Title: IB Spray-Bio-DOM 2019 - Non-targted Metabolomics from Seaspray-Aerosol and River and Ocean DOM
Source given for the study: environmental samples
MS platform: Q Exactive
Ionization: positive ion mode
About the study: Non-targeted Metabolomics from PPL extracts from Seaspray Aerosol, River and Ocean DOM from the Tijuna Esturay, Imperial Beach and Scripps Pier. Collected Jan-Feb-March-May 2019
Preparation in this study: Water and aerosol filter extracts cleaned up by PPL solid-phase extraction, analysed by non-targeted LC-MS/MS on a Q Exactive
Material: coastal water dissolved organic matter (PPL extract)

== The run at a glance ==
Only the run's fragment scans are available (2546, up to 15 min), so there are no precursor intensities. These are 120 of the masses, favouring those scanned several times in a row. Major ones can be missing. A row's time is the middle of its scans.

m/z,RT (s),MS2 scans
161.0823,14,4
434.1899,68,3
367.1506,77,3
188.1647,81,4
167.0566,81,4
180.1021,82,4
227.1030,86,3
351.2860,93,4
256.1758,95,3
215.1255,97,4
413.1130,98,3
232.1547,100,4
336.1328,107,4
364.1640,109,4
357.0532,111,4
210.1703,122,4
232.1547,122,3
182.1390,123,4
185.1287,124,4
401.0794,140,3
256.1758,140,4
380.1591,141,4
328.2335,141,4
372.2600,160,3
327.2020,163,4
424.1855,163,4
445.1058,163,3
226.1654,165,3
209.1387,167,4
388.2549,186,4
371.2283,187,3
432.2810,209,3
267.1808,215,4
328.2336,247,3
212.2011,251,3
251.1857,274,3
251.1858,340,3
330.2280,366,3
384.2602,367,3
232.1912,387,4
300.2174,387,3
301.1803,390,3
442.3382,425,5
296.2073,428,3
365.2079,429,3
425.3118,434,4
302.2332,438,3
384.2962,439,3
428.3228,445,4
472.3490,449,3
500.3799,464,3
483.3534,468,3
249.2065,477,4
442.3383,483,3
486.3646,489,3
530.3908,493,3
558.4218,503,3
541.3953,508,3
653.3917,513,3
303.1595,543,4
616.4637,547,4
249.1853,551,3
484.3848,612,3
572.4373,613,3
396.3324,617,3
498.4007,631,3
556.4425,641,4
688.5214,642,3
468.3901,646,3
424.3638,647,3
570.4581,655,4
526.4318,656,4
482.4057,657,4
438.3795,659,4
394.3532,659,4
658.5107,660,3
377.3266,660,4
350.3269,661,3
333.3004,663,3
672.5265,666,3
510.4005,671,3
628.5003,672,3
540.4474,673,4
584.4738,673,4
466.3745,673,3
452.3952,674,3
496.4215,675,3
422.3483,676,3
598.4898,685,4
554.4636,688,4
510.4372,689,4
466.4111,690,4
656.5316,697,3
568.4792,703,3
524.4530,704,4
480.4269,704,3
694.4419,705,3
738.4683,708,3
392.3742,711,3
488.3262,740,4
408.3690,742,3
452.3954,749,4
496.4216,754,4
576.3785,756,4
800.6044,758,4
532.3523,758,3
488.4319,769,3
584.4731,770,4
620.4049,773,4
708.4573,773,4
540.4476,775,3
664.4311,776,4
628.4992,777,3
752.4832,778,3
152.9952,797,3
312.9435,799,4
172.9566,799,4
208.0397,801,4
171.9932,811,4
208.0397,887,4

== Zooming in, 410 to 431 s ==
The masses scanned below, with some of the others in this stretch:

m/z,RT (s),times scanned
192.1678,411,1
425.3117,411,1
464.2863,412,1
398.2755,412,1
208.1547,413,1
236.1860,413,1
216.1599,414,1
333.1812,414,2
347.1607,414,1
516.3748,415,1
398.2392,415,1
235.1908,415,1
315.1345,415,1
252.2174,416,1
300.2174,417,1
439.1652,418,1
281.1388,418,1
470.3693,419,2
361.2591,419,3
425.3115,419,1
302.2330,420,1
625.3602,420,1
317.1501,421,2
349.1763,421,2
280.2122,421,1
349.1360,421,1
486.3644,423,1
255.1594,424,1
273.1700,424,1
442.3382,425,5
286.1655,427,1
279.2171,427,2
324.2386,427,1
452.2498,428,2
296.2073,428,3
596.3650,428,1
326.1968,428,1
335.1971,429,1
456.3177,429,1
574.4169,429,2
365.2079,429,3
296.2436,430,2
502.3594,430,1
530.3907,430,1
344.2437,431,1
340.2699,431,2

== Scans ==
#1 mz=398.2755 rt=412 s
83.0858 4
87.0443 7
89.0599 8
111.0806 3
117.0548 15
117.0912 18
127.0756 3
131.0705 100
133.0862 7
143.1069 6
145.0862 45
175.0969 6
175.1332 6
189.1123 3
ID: Likely formula C18H36O8 ([M+NH4]+, ion C18H40NO8+). Estimated probability 0.95.
Peak assignments: 87.0443: C4H7O2+; 89.0599: C4H9O2+; 117.0548: C5H9O3+; 117.0912: C6H13O2+; 131.0705: C6H11O3+; 143.1069: C8H15O2+; 145.0862: C7H13O3+; 175.0969: C8H15O4+; 175.1332: C9H19O3+

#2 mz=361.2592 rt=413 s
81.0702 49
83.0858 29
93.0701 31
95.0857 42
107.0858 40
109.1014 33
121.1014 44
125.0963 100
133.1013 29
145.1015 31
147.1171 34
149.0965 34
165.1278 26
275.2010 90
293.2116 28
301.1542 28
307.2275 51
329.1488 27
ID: Likely formula C19H36O6 ([M+H]+, ion C19H37O6+). Estimated probability 0.99.
Peak assignments: 81.0702: C6H9+; 83.0858: C6H11+; 93.0701: C7H9+; 95.0857: C7H11+; 107.0858: C8H11+; 109.1014: C8H13+; 121.1014: C9H13+; 125.0963: C8H13O+; 145.1015: C11H13+; 147.1171: C11H15+; 149.0965: C10H13O+; 165.1278: C11H17O+; 275.2010: C18H27O2+; 293.2116: C18H29O3+; 307.2275: C19H31O3+ (loss of 3 H2O)

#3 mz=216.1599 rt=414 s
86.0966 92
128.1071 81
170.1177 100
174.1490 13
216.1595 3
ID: Ethyl 3-(N-butylacetamido)propionate, CCCCN(CCC(=O)OCC)C(C)=O; C11H21NO3, [M+H]+. No standard was run. Estimated probability 0.96.
Peak assignments: 86.0966: C5H12N+ (loss of C6H10O3); 128.1071: C7H14NO+ from *CN(CCCC)C(C)=O; 170.1177: C9H16NO2+ (loss of C2H6O); 174.1490: C9H20NO2+ (loss of C2H2O); 216.1595: precursor
Structure candidates for C11H21NO3 [M+H]+, most likely first: Ethyl 3-(N-butylacetamido)propionate, CCCCN(CCC(=O)OCC)C(C)=O 0.96; other 0.04

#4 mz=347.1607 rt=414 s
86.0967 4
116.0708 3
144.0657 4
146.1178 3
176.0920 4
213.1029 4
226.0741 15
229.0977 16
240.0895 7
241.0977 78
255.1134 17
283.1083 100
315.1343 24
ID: Likely formula C18H22N2O5 ([M+H]+, ion C18H23N2O5+). Estimated probability 0.97.
Peak assignments: 176.0920: C7H14NO4+ (loss of C11H9NO); 213.1029: C13H13N2O+ (loss of C5H10O4); 226.0741: C13H10N2O2+•; 229.0977: C13H13N2O2+ (loss of C5H10O3); 241.0977: C14H13N2O2+ (loss of C4H10O3); 255.1134: C15H15N2O2+ (loss of C3H8O3); 283.1083: C16H15N2O3+; 315.1343: C17H19N2O4+ (loss of CH4O)

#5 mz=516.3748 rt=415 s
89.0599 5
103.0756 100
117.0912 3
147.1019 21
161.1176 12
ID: Likely formula C24H50O10 ([M+NH4]+, ion C24H54NO10+). Estimated probability 0.97.
Peak assignments: 89.0599: C4H9O2+; 103.0756: C5H11O2+; 147.1019: C7H15O3+; 161.1176: C8H17O3+

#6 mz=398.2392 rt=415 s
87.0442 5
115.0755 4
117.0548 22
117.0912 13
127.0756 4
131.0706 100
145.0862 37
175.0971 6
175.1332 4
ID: Likely formula C17H32O9 ([M+NH4]+, ion C17H36NO9+). Estimated probability 0.95. Likely class: Carboxylic acids and derivatives.
Peak assignments: 87.0442: C4H7O2+; 117.0548: C5H9O3+; 117.0912: C6H13O2+; 127.0756: C7H11O2+; 131.0706: C6H11O3+; 145.0862: C7H13O3+; 175.0971: C8H15O4+; 175.1332: C9H19O3+

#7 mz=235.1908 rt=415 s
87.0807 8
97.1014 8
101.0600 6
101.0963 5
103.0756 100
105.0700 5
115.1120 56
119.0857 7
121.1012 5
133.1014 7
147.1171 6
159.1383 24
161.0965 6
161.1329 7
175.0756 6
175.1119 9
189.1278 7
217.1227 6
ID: Likely formula C12H26O4 ([M+H]+, ion C12H27O4+). Estimated probability 0.96. Likely class: Organooxygen compounds.
Peak assignments: 87.0807: C5H11O+ (loss of C7H16O3); 97.1014: C7H13+; 101.0600: C5H9O2+; 101.0963: C6H13O+ (loss of C6H14O3); 103.0756: C5H11O2+ (loss of C7H16O2); 105.0700: C8H9+; 115.1120: C7H15O+ (loss of C5H12O3); 119.0857: C9H11+; 121.1012: C9H13+; 147.1171: C11H15+; 159.1383: C9H19O2+ (loss of C3H8O2)

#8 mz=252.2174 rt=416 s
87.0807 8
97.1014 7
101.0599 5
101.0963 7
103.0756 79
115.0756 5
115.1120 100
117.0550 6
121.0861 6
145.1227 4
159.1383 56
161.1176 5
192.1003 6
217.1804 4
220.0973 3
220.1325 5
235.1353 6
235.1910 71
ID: Elutes with scan 7, and together they fit one molecule, C12H26O4, as [M+H]+ there and [M+NH4]+ here. The ion is then C12H30NO4+.
Peak assignments: 87.0807: C5H11O+; 97.1014: C7H13+; 101.0599: C5H9O2+; 101.0963: C6H13O+; 103.0756: C5H11O2+; 115.0756: C6H11O2+; 115.1120: C7H15O+; 117.0550: C5H9O3+; 121.0861: C5H13O3+ (loss of C7H17NO); 159.1383: C9H19O2+; 235.1910: C12H27O4+ (loss of NH3)

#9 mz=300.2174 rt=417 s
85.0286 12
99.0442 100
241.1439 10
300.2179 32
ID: Composition C16H30NO4+; not identified further. Estimated probability 1.00.
Peak assignments: 85.0286: C4H5O2+; 99.0442: C5H7O2+; 241.1439: C13H21O4+ (loss of C3H9N); 300.2179: precursor
Structure candidates for C16H30NO4 [M]+, most likely first: [4-carboxy-3-[(E)-oct-2-enoyl]oxybutyl]-trimethylazanium, CCCCCC=CC(=O)OC(CC[N+](C)(C)C)CC(=O)O 0.24; other 0.76

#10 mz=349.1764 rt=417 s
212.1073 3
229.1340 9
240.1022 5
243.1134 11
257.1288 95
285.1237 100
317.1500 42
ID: Likely formula C18H24N2O5 ([M+H]+, ion C18H25N2O5+). Estimated probability 0.93.
Peak assignments: 229.1340: C14H17N2O+ (loss of C4H8O4); 240.1022: C15H14NO2+; 243.1134: C14H15N2O2+ (loss of C4H10O3); 257.1288: C15H17N2O2+ (loss of C3H8O3); 285.1237: C16H17N2O3+; 317.1500: C17H21N2O4+ (loss of CH4O)

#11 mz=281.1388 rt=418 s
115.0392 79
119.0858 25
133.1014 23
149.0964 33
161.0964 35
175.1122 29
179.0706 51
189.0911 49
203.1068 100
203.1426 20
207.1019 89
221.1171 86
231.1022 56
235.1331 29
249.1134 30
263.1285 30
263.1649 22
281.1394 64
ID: Composition C15H21O5+; not identified further. Estimated probability 0.99.
Peak assignments: 115.0392: C5H7O3+ (loss of C10H14O2); 119.0858: C9H11+ (loss of C6H10O5); 149.0964: C10H13O+ (loss of C5H8O4); 161.0964: C11H13O+ (loss of C4H8O4); 175.1122: C12H15O+ (loss of C3H6O4); 179.0706: C10H11O3+ (loss of C5H10O2); 189.0911: C12H13O2+ (loss of C3H8O3); 203.1068: C13H15O2+ (loss of C2H6O3); 203.1426: C14H19O+ (loss of CH2O4); 207.1019: C12H15O3+ (loss of C3H6O2); 221.1171: C13H17O3+ (loss of C2H4O2); 231.1022: C14H15O3+; 235.1331: C14H19O3+ (loss of CH2O2); 249.1134: C14H17O4+ (loss of CH4O); 263.1285: C15H19O4+ (loss of H2O); 281.1394: precursor

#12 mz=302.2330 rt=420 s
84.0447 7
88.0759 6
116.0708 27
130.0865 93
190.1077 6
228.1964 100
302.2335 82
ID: Composition C16H32NO4+; not identified further. Estimated probability 1.00.
Peak assignments: 84.0447: C4H6NO+; 88.0759: C4H10NO+; 116.0708: C5H10NO2+ (loss of C11H22O2); 130.0865: C6H12NO2+ (loss of C10H20O2); 190.1077: C8H16NO4+ (loss of C8H16); 228.1964: C13H26NO2+ (loss of C3H6O2); 302.2335: precursor

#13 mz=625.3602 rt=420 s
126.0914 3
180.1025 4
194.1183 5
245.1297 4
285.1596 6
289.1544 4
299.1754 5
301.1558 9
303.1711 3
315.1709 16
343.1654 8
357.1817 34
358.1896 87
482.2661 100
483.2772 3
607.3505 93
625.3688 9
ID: Likely formula C34H48N4O7 ([M+H]+, ion C34H49N4O7+). Estimated probability 0.85. Likely class: Tetrapyrroles and derivatives.
Peak assignments: 194.1183: C11H16NO2+; 245.1297: C14H17N2O2+; 285.1596: C17H21N2O2+; 299.1754: C18H23N2O2+; 301.1558: C17H21N2O3+; 315.1709: C18H23N2O3+; 343.1654: C19H23N2O4+; 357.1817: C20H25N2O4+; 358.1896: C20H26N2O4+•; 482.2661: C27H36N3O5+ (loss of C7H13NO2); 607.3505: C34H47N4O6+ (loss of H2O)

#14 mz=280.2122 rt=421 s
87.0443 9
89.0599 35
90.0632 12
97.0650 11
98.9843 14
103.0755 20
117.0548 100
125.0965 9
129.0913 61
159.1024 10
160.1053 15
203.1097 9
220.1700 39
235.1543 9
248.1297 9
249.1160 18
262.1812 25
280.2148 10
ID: Likely formula C13H26O5 ([M+NH4]+, ion C13H30NO5+). Estimated probability 0.93.
Peak assignments: 87.0443: C4H7O2+; 89.0599: C4H9O2+ (loss of C9H21NO3); 97.0650: C6H9O+; 103.0755: C5H11O2+ (loss of C8H19NO3); 117.0548: C5H9O3+; 125.0965: C8H13O+; 129.0913: C7H13O2+; 235.1543: C11H23O5+ (loss of C2H7N); 280.2148: precursor
Structure candidates for C13H26O5 [M+NH4]+, most likely first: methyl 2-[2-(2-hexoxyethoxy)ethoxy]acetate, CCCCCCOCCOCCOCC(=O)OC 0.10; other 0.90

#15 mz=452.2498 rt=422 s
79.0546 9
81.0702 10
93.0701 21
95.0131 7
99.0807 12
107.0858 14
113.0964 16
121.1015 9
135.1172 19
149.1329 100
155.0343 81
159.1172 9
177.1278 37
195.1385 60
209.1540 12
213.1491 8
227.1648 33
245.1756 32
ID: Likely formula C20H34O10 ([M+NH4]+, ion C20H38NO10+). Estimated probability 0.99.
Peak assignments: 79.0546: C6H7+; 81.0702: C6H9+; 93.0701: C7H9+; 95.0131: C5H3O2+; 99.0807: C6H11O+; 107.0858: C8H11+; 113.0964: C7H13O+; 121.1015: C9H13+; 135.1172: C10H15+; 149.1329: C11H17+; 155.0343: C7H7O4+; 159.1172: C12H15+; 177.1278: C12H17O+; 195.1385: C12H19O2+; 209.1540: C13H21O2+; 213.1491: C12H21O3+; 227.1648: C13H23O3+; 245.1756: C13H25O4+

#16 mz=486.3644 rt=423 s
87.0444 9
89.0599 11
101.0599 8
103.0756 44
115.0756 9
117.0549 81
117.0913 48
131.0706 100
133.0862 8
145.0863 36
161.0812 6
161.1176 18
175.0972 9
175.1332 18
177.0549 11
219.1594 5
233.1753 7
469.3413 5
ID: Likely formula C23H48O9 ([M+NH4]+, ion C23H52NO9+). Estimated probability 0.91.
Peak assignments: 87.0444: C4H7O2+; 89.0599: C4H9O2+; 101.0599: C5H9O2+; 103.0756: C5H11O2+; 115.0756: C6H11O2+; 117.0549: C5H9O3+; 117.0913: C6H13O2+; 131.0706: C6H11O3+; 145.0863: C7H13O3+; 161.0812: C7H13O4+; 161.1176: C8H17O3+; 175.0972: C8H15O4+; 175.1332: C9H19O3+; 177.0549: C10H9O3+; 219.1594: C11H23O4+; 233.1753: C12H25O4+

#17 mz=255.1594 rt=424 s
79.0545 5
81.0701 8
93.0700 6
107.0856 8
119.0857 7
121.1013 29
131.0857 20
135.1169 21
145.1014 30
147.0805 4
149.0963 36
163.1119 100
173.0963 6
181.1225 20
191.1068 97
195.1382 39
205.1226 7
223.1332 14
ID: Composition C14H23O4+; not identified further. Estimated probability 1.00.
Peak assignments: 79.0545: C6H7+ (loss of C8H16O4); 81.0701: C6H9+ (loss of C8H14O4); 93.0700: C7H9+ (loss of C7H14O4); 107.0856: C8H11+ (loss of C6H12O4); 119.0857: C9H11+ (loss of C5H12O4); 121.1013: C9H13+ (loss of C5H10O4); 131.0857: C10H11+; 135.1169: C10H15+ (loss of C4H8O4); 145.1014: C11H13+; 149.0963: C10H13O+ (loss of C4H10O3); 163.1119: C11H15O+ (loss of C3H8O3); 173.0963: C12H13O+; 181.1225: C11H17O2+ (loss of C3H6O2); 191.1068: C12H15O2+; 195.1382: C12H19O2+ (loss of C2H4O2); 205.1226: C13H17O2+; 223.1332: C13H19O3+ (loss of CH4O)

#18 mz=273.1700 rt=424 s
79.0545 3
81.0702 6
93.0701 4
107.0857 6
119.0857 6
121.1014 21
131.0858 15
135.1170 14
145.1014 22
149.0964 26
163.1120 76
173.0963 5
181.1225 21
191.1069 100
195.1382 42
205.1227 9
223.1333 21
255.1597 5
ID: Likely formula C14H24O5 ([M+H]+, ion C14H25O5+). Estimated probability 0.98.
Peak assignments: 81.0702: C6H9+ (loss of C8H16O5); 93.0701: C7H9+ (loss of C7H16O5); 107.0857: C8H11+ (loss of C6H14O5); 119.0857: C9H11+; 121.1014: C9H13+ (loss of C5H12O5); 131.0858: C10H11+; 135.1170: C10H15+ (loss of C4H10O5); 145.1014: C11H13+; 149.0964: C10H13O+; 163.1120: C11H15O+; 173.0963: C12H13O+; 181.1225: C11H17O2+ (loss of C3H8O3); 191.1069: C12H15O2+; 195.1382: C12H19O2+ (loss of C2H6O3); 205.1227: C13H17O2+; 223.1333: C13H19O3+; 255.1597: C14H23O4+ (loss of H2O)

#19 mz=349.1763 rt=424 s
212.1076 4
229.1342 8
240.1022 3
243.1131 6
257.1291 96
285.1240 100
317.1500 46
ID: Likely formula C18H24N2O5 ([M+H]+, ion C18H25N2O5+). Estimated probability 0.90.
Peak assignments: 212.1076: C14H14NO+ (loss of C4H11NO4); 229.1342: C14H17N2O+ (loss of C4H8O4); 243.1131: C14H15N2O2+ (loss of C4H10O3); 257.1291: C15H17N2O2+ (loss of C3H8O3); 285.1240: C16H17N2O3+; 317.1500: C17H21N2O4+ (loss of CH4O)

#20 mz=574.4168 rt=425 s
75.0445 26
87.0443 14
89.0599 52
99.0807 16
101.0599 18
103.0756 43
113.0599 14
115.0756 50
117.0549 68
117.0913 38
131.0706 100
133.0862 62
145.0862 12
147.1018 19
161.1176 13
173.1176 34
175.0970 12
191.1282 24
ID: Likely formula C27H56O11 ([M+NH4]+, ion C27H60NO11+). Estimated probability 0.95.
Peak assignments: 75.0445: C3H7O2+; 87.0443: C4H7O2+; 89.0599: C4H9O2+; 99.0807: C6H11O+; 101.0599: C5H9O2+; 103.0756: C5H11O2+; 113.0599: C6H9O2+; 115.0756: C6H11O2+; 117.0549: C5H9O3+; 117.0913: C6H13O2+; 131.0706: C6H11O3+; 145.0862: C7H13O3+; 147.1018: C7H15O3+; 161.1176: C8H17O3+; 173.1176: C9H17O3+; 175.0970: C8H15O4+; 191.1282: C9H19O4+

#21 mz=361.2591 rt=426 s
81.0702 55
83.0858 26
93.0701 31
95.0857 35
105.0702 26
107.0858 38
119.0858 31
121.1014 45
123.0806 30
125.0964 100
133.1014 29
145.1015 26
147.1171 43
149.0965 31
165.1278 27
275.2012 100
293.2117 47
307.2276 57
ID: Likely formula C19H36O6 ([M+H]+, ion C19H37O6+). Estimated probability 0.99.
Peak assignments: 81.0702: C6H9+; 83.0858: C6H11+; 93.0701: C7H9+; 95.0857: C7H11+; 105.0702: C8H9+; 107.0858: C8H11+; 119.0858: C9H11+; 121.1014: C9H13+; 123.0806: C8H11O+; 125.0964: C8H13O+; 145.1015: C11H13+; 147.1171: C11H15+; 149.0965: C10H13O+; 165.1278: C11H17O+; 275.2012: C18H27O2+; 293.2117: C18H29O3+; 307.2276: C19H31O3+ (loss of 3 H2O)

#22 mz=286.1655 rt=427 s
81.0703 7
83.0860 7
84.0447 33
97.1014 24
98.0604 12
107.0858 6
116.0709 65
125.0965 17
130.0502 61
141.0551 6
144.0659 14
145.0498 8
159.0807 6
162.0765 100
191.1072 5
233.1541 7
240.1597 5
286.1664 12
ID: Likely formula C14H23NO5 ([M+H]+, ion C14H24NO5+). Estimated probability 0.95.
Peak assignments: 81.0703: C6H9+; 83.0860: C6H11+; 84.0447: C4H6NO+; 97.1014: C7H13+ (loss of C7H11NO5); 98.0604: C5H8NO+ (loss of C9H16O4); 107.0858: C8H11+ (loss of C6H13NO5); 116.0709: C5H10NO2+ (loss of C9H14O3); 125.0965: C8H13O+ (loss of C6H11NO4); 130.0502: C5H8NO3+ (loss of C9H16O2); 141.0551: C7H9O3+ (loss of C7H15NO2); 144.0659: C6H10NO3+ (loss of C8H14O2); 145.0498: C6H9O4+ (loss of C8H15NO); 159.0807: C11H11O+; 162.0765: C6H12NO4+ (loss of C8H12O); 191.1072: C12H15O2+; 240.1597: C13H22NO3+ (loss of CH2O2); 286.1664: precursor

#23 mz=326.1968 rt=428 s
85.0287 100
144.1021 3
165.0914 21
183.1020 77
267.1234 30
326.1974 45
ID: CAR 10:3;O, C17H27NO5, [M+H]+; acylcarnitine by its class-specific fragments.
Peak assignments: 85.0287: C4H5O2+; 165.0914: C10H13O2+ (loss of C7H15NO3); 183.1020: C10H15O3+ (loss of C7H13NO2); 267.1234: C14H19O5+ (loss of C3H9N); 326.1974: precursor

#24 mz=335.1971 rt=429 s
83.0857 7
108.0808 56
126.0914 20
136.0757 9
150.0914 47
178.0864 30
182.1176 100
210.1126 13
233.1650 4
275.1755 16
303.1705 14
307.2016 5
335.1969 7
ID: Composition C18H27N2O4+; not identified further. Estimated probability 0.97.
Peak assignments: 83.0857: C6H11+; 108.0808: C7H10N+; 126.0914: C7H12NO+; 136.0757: C8H10NO+ (loss of C10H17NO3); 150.0914: C9H12NO+ (loss of C9H15NO3); 178.0864: C10H12NO2+ (loss of C8H15NO2); 182.1176: C10H16NO2+ (loss of C8H11NO2); 210.1126: C11H16NO3+ (loss of C7H11NO); 275.1755: C16H23N2O2+ (loss of C2H4O2); 303.1705: C17H23N2O3+ (loss of CH4O); 307.2016: C17H27N2O3+ (loss of CO); 335.1969: precursor

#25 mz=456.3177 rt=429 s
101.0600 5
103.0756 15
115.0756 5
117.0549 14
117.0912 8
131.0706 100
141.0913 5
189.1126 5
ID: Likely formula C21H42O9 ([M+NH4]+, ion C21H46NO9+). Estimated probability 0.91.
Peak assignments: 101.0600: C5H9O2+; 103.0756: C5H11O2+; 115.0756: C6H11O2+; 117.0549: C5H9O3+; 117.0912: C6H13O2+; 131.0706: C6H11O3+; 141.0913: C8H13O2+; 189.1126: C9H17O4+

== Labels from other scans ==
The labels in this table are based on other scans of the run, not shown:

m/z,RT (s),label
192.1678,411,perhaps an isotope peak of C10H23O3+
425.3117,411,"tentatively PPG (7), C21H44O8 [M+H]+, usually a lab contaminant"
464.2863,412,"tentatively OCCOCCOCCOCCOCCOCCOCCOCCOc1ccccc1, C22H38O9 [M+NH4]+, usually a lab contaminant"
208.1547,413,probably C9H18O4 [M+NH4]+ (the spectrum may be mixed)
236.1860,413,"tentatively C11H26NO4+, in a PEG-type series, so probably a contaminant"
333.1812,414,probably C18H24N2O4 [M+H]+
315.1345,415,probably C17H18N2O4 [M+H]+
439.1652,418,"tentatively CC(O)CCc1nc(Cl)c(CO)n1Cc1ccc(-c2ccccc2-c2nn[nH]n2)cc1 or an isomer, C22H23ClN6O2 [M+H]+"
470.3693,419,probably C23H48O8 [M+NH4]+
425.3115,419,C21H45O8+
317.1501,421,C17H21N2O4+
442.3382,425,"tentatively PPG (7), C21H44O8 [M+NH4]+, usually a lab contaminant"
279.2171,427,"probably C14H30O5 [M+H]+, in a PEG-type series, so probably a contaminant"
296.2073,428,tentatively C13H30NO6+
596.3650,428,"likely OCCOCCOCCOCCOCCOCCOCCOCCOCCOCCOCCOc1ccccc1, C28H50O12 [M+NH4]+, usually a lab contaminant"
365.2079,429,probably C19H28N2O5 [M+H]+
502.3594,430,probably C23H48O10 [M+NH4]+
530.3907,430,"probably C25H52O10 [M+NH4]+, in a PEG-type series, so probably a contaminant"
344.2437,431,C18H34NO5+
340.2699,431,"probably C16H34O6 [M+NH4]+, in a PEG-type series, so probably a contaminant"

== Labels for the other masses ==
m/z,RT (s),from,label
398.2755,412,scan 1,probably C18H36O8 [M+NH4]+
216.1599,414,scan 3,"Ethyl 3-(N-butylacetamido)propionate, C11H21NO3 [M+H]+"
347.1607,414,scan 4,probably C18H22N2O5 [M+H]+
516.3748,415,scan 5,"probably C24H50O10 [M+NH4]+, in a PEG-type series, so probably a contaminant"
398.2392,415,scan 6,probably C17H32O9 [M+NH4]+
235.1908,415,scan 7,"probably C12H26O4 [M+H]+, in a PEG-type series, so probably a contaminant"
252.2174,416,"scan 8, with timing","probably [M+NH4]+ of the molecule that gives 235.1908 (C12H26O4), in a PEG-type series, so probably a contaminant"
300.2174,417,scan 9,C16H30NO4+
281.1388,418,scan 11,C15H21O5+
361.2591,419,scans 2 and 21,probably C19H36O6 [M+H]+
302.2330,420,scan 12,C16H32NO4+
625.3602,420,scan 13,probably C34H48N4O7 [M+H]+
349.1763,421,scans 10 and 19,probably C18H24N2O5 [M+H]+
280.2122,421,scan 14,"probably C13H26O5 [M+NH4]+, in a PEG-type series, so probably a contaminant"
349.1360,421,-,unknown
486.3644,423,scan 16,"probably C23H48O9 [M+NH4]+, in a PEG-type series, so probably a contaminant"
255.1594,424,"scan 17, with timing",probably [M+H-H2O]+ of the molecule that gives 273.1700 (C14H24O5)
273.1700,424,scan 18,probably C14H24O5 [M+H]+
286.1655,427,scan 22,probably C14H23NO5 [M+H]+
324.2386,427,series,"likely a PEG-type polymer or detergent, one of a series 44.026 Da apart in neutral mass"
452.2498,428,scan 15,probably C20H34O10 [M+NH4]+
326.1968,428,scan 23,"CAR 10:3;O, C17H27NO5 [M+H]+"
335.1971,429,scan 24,C18H27N2O4+
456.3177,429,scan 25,"probably C21H42O9 [M+NH4]+, in a PEG-type series, so probably a contaminant"
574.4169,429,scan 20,"probably C27H56O11 [M+NH4]+, in a PEG-type series, so probably a contaminant"
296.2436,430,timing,"probably [M+NH4]+ of the molecule that gives 279.2171 (C14H30O5), in a PEG-type series, so probably a contaminant"

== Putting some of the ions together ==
- At 415 s, 2 masses probably come from one molecule, C12H26O4, in a PEG-type series, so probably a contaminant: 235.1908 [M+H]+ and 252.2174 [M+NH4]+.
- At 424 s, 2 masses probably come from one molecule, C14H24O5: 273.1700 [M+H]+ and 255.1594 [M+H-H2O]+.
- At 427 s, 2 masses probably come from one molecule, C14H30O5, in a PEG-type series, so probably a contaminant: 279.2171 [M+H]+ and 296.2436 [M+NH4]+.